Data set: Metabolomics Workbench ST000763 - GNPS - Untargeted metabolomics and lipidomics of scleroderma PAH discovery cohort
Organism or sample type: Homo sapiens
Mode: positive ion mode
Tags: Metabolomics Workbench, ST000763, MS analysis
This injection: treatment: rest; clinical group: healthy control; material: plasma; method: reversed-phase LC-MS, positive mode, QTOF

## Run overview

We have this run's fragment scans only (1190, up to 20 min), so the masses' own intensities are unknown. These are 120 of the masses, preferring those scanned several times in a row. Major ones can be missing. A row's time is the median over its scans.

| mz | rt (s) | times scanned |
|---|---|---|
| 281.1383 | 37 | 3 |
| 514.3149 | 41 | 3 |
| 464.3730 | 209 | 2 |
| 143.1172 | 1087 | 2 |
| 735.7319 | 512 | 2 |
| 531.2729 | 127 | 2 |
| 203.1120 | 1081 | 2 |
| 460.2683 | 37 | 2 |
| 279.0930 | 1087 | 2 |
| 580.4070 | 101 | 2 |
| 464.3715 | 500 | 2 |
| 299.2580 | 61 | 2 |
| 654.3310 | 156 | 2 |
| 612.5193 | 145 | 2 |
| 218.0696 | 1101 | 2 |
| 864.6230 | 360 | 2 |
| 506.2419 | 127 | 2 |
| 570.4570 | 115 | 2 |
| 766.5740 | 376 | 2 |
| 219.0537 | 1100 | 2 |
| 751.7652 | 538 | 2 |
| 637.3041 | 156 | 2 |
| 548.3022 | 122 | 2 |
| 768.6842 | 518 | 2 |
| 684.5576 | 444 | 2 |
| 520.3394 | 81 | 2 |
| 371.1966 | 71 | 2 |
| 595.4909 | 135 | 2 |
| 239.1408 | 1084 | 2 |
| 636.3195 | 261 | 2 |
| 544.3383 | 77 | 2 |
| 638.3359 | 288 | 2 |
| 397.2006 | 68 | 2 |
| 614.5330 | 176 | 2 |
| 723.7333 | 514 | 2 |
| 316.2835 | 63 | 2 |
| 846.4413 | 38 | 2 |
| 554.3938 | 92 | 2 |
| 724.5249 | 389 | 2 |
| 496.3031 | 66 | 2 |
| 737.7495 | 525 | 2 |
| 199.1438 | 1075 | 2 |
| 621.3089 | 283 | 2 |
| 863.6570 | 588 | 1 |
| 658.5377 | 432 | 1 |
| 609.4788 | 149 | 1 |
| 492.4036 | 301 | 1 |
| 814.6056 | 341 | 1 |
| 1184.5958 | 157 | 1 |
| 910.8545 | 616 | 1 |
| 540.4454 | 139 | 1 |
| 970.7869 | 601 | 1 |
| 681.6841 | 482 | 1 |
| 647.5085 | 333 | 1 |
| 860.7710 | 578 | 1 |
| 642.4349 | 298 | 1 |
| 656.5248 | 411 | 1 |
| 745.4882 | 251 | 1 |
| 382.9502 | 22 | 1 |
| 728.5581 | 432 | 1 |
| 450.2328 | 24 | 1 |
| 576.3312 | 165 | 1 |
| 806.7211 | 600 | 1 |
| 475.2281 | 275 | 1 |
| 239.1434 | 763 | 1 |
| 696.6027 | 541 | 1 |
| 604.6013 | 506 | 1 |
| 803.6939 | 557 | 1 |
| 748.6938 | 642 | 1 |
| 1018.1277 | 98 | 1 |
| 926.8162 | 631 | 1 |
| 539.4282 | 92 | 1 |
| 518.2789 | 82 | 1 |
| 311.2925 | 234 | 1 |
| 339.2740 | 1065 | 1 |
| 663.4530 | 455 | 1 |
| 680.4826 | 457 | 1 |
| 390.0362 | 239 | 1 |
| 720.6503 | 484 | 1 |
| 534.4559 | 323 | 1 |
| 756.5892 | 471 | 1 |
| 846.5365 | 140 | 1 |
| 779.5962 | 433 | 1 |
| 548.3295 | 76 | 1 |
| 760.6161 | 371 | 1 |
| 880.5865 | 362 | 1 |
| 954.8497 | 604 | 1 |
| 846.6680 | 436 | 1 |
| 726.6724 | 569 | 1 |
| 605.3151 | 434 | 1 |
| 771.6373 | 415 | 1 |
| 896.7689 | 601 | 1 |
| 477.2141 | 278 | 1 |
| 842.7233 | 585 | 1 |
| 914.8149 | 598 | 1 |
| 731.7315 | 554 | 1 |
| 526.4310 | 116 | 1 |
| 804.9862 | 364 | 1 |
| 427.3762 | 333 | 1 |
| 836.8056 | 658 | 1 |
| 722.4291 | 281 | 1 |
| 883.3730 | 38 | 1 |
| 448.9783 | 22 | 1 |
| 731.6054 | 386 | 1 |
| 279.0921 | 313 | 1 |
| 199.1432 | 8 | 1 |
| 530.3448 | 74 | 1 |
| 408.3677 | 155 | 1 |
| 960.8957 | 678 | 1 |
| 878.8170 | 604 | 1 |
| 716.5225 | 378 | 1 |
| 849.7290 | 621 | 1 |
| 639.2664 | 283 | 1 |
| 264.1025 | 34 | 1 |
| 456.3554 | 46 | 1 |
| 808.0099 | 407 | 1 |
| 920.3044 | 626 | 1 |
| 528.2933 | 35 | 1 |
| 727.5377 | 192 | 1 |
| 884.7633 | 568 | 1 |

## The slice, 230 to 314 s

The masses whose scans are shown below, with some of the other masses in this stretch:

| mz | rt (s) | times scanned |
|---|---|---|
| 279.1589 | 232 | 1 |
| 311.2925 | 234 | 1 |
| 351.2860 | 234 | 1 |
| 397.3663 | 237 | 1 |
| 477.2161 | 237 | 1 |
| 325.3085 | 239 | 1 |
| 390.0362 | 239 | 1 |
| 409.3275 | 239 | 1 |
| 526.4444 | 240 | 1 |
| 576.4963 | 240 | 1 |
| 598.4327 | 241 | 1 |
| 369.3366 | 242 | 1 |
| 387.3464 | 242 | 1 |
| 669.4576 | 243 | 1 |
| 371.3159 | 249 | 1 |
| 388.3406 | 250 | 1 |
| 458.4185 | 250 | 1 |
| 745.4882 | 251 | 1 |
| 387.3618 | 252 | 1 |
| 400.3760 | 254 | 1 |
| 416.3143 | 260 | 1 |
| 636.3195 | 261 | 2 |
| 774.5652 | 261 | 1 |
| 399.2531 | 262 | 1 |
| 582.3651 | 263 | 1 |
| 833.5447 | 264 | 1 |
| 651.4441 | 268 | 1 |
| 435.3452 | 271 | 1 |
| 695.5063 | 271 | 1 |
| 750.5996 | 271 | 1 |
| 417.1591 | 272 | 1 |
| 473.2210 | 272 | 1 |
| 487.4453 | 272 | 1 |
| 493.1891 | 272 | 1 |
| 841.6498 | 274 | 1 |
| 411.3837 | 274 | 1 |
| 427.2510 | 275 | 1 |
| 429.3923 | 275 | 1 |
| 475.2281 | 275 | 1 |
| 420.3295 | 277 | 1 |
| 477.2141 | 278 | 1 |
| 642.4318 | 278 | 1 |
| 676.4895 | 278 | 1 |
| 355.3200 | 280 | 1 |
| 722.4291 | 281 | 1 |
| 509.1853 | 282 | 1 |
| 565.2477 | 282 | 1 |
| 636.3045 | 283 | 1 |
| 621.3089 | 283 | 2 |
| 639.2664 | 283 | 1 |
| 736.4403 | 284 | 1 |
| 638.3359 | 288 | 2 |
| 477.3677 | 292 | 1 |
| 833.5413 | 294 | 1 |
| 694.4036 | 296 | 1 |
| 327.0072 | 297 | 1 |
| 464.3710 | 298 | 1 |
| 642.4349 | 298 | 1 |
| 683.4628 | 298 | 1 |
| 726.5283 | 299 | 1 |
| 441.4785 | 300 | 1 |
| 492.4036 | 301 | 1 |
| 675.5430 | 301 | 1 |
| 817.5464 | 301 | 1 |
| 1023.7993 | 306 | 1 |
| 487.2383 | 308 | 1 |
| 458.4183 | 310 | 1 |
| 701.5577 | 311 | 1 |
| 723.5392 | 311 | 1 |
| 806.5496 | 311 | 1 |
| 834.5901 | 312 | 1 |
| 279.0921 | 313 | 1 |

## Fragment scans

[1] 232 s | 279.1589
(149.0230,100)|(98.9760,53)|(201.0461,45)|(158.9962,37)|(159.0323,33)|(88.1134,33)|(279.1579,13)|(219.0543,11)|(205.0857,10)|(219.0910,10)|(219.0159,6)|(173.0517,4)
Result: Tentative composition C16H23O4+. May be an in-source fragment.

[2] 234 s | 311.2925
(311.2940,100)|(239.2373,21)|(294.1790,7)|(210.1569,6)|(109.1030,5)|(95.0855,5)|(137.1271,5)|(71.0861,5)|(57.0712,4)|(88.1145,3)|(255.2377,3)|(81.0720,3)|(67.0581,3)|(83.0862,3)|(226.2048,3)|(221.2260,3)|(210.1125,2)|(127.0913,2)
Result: The ion is C20H39O2+. This scan alone may not settle the call.

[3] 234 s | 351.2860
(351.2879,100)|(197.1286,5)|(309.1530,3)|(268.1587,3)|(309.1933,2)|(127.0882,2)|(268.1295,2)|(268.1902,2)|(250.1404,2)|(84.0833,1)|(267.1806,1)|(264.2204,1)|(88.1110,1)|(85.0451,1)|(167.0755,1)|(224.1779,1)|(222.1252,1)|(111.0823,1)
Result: Tentative composition C20H40NaO3+. This ion alone may not settle the call.

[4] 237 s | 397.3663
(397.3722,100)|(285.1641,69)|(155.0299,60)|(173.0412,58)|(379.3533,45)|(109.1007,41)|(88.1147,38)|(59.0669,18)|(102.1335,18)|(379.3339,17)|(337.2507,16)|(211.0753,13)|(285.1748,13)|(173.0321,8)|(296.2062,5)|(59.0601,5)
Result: Fragments with one fitting formula: 109.1007 C8H13+, 59.0601 C2H7N2+.

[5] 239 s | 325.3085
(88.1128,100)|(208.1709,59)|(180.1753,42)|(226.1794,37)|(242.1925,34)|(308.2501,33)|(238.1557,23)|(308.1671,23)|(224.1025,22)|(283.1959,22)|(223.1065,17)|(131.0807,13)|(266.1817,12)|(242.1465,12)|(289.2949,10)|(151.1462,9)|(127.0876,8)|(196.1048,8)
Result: Fragments with one fitting formula: 88.1128 C5H14N+.

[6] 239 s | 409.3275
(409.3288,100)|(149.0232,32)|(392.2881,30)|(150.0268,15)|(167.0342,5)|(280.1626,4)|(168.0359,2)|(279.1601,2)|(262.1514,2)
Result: Tentative composition C23H46NaO4+. This ion alone may not settle the call.

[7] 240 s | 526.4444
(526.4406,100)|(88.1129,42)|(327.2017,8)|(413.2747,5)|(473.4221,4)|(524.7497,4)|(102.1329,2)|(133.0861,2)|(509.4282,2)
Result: Fragments with one fitting formula: 88.1129 C5H14N+. Tentative formulas, best first: C31H60NO5+, score 0.26.

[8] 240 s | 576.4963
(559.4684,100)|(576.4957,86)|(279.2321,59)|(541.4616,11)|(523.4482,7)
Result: Neutral losses: H2O + NH3 to 541.4616. Tentative formulas, best first: C34H67NNaO4+, score 0.24.

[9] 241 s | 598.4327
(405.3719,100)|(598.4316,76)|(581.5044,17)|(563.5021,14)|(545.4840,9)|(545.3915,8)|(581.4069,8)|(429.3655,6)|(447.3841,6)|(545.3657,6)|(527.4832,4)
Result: C33H60NO8+; most likely C33H56O8 as [M+NH4]+. No structure assigned.
Peak formulas, by exact mass: 598.4316 precursor; 581.4069 C33H57O8+; 447.3841 C29H51O3+; 405.3719 C27H49O2+
Structure candidates for C33H56O8 [M+NH4]+, most likely first: CCCCCCCCCCCCCCCCCCCCCc1cc(O)cc(OC2OC(C(=O)O)C(O)C(O)C2O)c1 (in silico) (0.21); something else (0.79)

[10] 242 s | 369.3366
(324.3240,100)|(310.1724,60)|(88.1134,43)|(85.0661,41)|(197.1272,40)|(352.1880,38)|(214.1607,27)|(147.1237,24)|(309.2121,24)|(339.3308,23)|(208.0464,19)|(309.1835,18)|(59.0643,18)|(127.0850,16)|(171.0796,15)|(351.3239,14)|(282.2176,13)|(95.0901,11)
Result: Tentative composition C23H45O3+. This scan alone may not settle the call.

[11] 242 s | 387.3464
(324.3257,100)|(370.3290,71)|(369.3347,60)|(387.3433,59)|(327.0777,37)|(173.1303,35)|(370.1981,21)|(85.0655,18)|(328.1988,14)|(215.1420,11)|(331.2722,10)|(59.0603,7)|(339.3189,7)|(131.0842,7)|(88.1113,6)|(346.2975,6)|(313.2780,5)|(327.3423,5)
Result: Fragments with one fitting formula: 85.0655 C5H9O+, 59.0603 C2H7N2+.

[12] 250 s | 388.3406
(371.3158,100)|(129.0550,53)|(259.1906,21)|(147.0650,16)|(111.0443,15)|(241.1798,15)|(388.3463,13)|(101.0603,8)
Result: [M+NH4]+ of C22H42O4, probably Di(2-ethylhexyl) adipate, CCCCC(CC)COC(=O)CCCCC(=O)OCC(CC)CCCC.
Peak formulas, by exact mass: 388.3463 precursor; 371.3158 C22H43O4+; 259.1906 C14H27O4+ from *OC(=O)CCCCC(=O)OCC(CC)CCCC; 147.0650 C6H11O4+; 129.0550 C6H9O3+; 111.0443 C6H7O2+; 101.0603 C5H9O2+
Structure candidates for C22H42O4 [M+NH4]+, most likely first: Di(2-ethylhexyl) adipate, CCCCC(CC)COC(=O)CCCCC(=O)OCC(CC)CCCC (0.85); Dioctyl adipate, CCCCCCCCOC(=O)CCCCC(=O)OCCCCCCCC (0.07); something else (0.08)

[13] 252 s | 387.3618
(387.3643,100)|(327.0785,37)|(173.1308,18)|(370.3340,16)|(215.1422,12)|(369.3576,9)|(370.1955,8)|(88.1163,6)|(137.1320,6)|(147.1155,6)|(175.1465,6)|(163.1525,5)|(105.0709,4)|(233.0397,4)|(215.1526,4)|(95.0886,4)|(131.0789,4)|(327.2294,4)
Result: Fragments with one fitting formula: 137.1320 C10H17+, 105.0709 C8H9+.

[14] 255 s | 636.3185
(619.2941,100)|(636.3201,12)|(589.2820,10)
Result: Neutral losses: NH3 to 619.2941. Tentative formulas, best first: C33H50NO9S+, score 0.15; C38H46F3NO2P+, score 0.11.

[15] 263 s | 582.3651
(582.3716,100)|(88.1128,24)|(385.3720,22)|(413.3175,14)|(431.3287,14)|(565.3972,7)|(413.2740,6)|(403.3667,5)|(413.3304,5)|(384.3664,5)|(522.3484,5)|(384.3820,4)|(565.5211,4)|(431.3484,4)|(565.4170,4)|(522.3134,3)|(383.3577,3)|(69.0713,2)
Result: Fragments with one fitting formula: 88.1128 C5H14N+.

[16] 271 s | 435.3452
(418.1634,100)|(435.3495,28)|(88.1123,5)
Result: Tentative composition C27H47O4+. This scan alone may not settle the call. Some main peaks are unassigned, so the spectrum may be mixed.

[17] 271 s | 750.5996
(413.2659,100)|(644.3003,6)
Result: Tentative formulas, best first: C41H85NO8P+, score 0.70. The first would be C41H84NO8P as [M+H]+.

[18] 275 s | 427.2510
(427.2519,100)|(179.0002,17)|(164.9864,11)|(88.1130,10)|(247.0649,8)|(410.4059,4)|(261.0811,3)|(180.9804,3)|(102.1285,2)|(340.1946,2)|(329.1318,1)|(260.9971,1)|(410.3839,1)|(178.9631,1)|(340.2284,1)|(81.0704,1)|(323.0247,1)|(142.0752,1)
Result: Fragments with one fitting formula: 102.1285 C6H16N+, 88.1130 C5H14N+.

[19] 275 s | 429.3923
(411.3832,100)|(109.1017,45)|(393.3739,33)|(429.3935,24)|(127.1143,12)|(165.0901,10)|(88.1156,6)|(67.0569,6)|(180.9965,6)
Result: Neutral losses: H2O to 411.3832, 2 H2O to 393.3739. Tentative formulas, best first: C26H53O4+, score 0.96. The first would be C26H52O4 as [M+H]+. If C26H53O4+: peaks explained: 411.3832 C26H51O3+, 393.3739 C26H49O2+, 109.1017 C8H13+.

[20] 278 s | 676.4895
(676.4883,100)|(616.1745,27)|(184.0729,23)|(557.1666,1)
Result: Fragments are those of a phosphatidylcholine. Mass fits PC 28:1, C36H70NO8P, as [M+H]+.
Peak formulas, by exact mass: 676.4883 precursor; 184.0729 C5H15NO4P+

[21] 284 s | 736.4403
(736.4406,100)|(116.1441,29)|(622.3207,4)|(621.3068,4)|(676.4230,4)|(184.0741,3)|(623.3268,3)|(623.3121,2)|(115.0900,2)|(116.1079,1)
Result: Neutral losses: C2H4O2 to 676.4230. Fragments with one fitting formula: 116.1441 C7H18N+, 116.1079 C6H14NO+.

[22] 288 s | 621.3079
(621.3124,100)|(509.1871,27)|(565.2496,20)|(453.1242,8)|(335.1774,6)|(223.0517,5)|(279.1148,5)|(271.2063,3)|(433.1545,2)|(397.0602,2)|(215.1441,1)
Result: C33H51O7P2+; most likely C33H50O7P2 as [M+H]+. No structure assigned. Class: Benzene and substituted derivatives.
Peak formulas, by exact mass: 621.3124 precursor; 565.2496 C29H43O7P2+; 509.1871 C25H35O7P2+; 453.1242 C21H27O7P2+; 433.1545 C19H31O7P2+; 397.0602 C17H19O7P2+; 335.1774 C19H28O3P+; 279.1148 C15H20O3P+; 271.2063 C19H27O+; 223.0517 C11H12O3P+; 215.1441 C15H19O+

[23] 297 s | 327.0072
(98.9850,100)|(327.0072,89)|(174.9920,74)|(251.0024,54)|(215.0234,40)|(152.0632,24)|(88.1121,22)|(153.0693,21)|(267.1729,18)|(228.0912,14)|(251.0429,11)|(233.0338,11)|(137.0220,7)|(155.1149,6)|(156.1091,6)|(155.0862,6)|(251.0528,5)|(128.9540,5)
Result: Tentative composition C9H19Cl3O4P+. This scan alone may not settle the call.

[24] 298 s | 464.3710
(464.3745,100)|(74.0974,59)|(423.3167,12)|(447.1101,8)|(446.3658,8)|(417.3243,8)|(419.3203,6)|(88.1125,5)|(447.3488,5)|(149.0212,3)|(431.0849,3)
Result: Tentative composition C28H50NO4+. This scan alone may not settle the call.
Peak formulas, by exact mass: 464.3745 precursor; 447.3488 C28H47O4+; 446.3658 C28H48NO3+; 417.3243 C26H43NO3+•; 88.1125 C5H14N+; 74.0974 C4H12N+

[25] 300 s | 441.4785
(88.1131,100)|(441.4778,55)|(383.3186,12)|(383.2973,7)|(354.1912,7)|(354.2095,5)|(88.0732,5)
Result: Fragments with one fitting formula: 88.1131 C5H14N+. Tentative formulas, best first: C28H61N2O+, score 0.21.

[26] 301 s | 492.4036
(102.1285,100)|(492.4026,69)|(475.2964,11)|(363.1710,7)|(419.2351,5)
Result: Tentative composition C30H54NO4+. The call may need more than this one scan.

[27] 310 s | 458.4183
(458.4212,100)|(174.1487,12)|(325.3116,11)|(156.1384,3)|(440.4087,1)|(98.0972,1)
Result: C27H56NO4+; most likely C27H55NO4 as [M+H]+. No structure assigned. Class: Fatty Acyls. This scan alone may not settle the call.
Peak formulas, by exact mass: 458.4212 precursor; 440.4087 C27H54NO3+; 325.3116 C21H41O2+; 174.1487 C9H20NO2+; 156.1384 C9H18NO+; 98.0972 C6H12N+

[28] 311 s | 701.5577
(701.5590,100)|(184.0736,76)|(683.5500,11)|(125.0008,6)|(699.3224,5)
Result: Lipid: SM 34:2;O2 (C39H77N2O6P, [M+H]+).
Peak formulas, by exact mass: 701.5590 precursor; 683.5500 C39H76N2O5P+; 184.0736 C5H15NO4P+; 125.0008 C2H6O4P+

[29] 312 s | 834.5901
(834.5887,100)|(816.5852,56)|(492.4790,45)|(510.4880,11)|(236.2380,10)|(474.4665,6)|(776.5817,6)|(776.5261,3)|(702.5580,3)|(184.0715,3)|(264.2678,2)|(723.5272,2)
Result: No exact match. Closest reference: Hex2Cer 26:1;O2 ([M+H]+ 750.4998), shifted by +84.0939 (+C6H12). Ion C44H84NO13+, neutral C44H83NO13. The scaffold is a hypothesis.
Peak formulas, by exact mass: 834.5887 precursor; 816.5852 C44H82NO12+; 510.4880 C32H64NO3+; 492.4790 C32H62NO2+; 474.4665 C32H60NO+; 264.2678 C18H34N+

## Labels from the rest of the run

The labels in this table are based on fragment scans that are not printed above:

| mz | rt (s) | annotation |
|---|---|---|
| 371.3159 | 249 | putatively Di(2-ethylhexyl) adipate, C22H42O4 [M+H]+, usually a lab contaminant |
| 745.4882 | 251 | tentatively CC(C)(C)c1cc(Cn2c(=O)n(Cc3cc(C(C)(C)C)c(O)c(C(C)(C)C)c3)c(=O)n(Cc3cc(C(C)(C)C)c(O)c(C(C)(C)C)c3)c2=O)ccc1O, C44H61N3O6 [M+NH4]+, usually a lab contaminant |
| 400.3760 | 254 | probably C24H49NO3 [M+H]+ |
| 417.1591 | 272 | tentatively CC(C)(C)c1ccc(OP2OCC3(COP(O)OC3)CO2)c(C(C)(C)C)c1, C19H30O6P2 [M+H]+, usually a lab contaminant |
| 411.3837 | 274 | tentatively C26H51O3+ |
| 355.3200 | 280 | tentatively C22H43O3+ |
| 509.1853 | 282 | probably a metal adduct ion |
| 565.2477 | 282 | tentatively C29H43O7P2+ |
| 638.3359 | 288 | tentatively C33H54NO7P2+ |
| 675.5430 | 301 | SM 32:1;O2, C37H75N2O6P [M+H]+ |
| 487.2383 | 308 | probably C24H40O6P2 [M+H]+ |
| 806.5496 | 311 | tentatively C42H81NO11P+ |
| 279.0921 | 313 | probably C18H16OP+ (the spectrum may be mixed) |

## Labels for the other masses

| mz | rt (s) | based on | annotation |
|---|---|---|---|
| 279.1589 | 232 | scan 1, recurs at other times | tentatively C16H23O4+ (perhaps background, or a peak's tail) |
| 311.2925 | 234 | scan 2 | probably C20H39O2+ |
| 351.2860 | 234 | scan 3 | tentatively C20H40NaO3+ |
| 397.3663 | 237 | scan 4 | unassigned |
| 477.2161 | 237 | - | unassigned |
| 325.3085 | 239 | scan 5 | unassigned |
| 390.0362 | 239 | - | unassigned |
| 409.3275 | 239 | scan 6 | tentatively C23H46NaO4+ |
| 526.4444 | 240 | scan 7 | unassigned |
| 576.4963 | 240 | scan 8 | unassigned |
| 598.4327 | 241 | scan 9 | probably C33H56O8 [M+NH4]+ |
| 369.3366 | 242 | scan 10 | tentatively C23H45O3+ |
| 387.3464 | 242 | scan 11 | unassigned |
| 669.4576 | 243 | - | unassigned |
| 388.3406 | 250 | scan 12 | likely Di(2-ethylhexyl) adipate, C22H42O4 [M+NH4]+, usually a lab contaminant |
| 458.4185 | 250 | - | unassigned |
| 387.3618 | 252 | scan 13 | unassigned |
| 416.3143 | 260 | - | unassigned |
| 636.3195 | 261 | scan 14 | unassigned |
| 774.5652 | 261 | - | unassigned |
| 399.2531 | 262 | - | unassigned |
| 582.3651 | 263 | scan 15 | unassigned |
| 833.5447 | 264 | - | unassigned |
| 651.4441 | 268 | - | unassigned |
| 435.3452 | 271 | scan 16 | tentatively C27H47O4+ (the spectrum may be mixed) |
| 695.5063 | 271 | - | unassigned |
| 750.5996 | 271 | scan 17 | unassigned |
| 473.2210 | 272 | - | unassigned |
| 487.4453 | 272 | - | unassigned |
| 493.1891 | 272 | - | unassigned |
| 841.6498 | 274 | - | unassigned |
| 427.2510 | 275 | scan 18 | unassigned |
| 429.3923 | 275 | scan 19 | unassigned |
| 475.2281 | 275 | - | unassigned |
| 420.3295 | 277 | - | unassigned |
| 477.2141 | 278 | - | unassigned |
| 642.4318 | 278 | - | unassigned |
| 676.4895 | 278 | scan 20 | PC 28:1, C36H70NO8P [M+H]+ |
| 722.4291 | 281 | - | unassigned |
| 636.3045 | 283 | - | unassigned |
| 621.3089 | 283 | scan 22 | probably C33H50O7P2 [M+H]+ |
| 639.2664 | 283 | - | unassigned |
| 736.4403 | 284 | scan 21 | unassigned |
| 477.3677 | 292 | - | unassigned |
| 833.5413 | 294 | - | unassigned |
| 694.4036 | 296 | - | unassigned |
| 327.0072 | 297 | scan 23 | tentatively C9H19Cl3O4P+ |
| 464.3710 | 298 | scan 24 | tentatively C28H50NO4+ |
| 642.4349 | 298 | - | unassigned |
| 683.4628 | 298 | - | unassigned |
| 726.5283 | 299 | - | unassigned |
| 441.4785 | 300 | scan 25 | unassigned |
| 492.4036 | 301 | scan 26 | tentatively C30H54NO4+ |
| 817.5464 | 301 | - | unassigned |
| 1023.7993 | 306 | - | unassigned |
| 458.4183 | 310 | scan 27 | probably C27H55NO4 [M+H]+ |
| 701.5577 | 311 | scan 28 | SM 34:2;O2, C39H77N2O6P [M+H]+ |
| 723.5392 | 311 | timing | probably [M+Na]+ of the molecule that gives 701.5577 (SM 34:2;O2) |
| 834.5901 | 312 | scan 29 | probably C44H83NO13 [M+H]+ |

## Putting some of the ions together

- At 311 s, 2 masses probably come from one molecule, SM 34:2;O2 (C39H77N2O6P): 701.5577 [M+H]+ and 723.5392 [M+Na]+.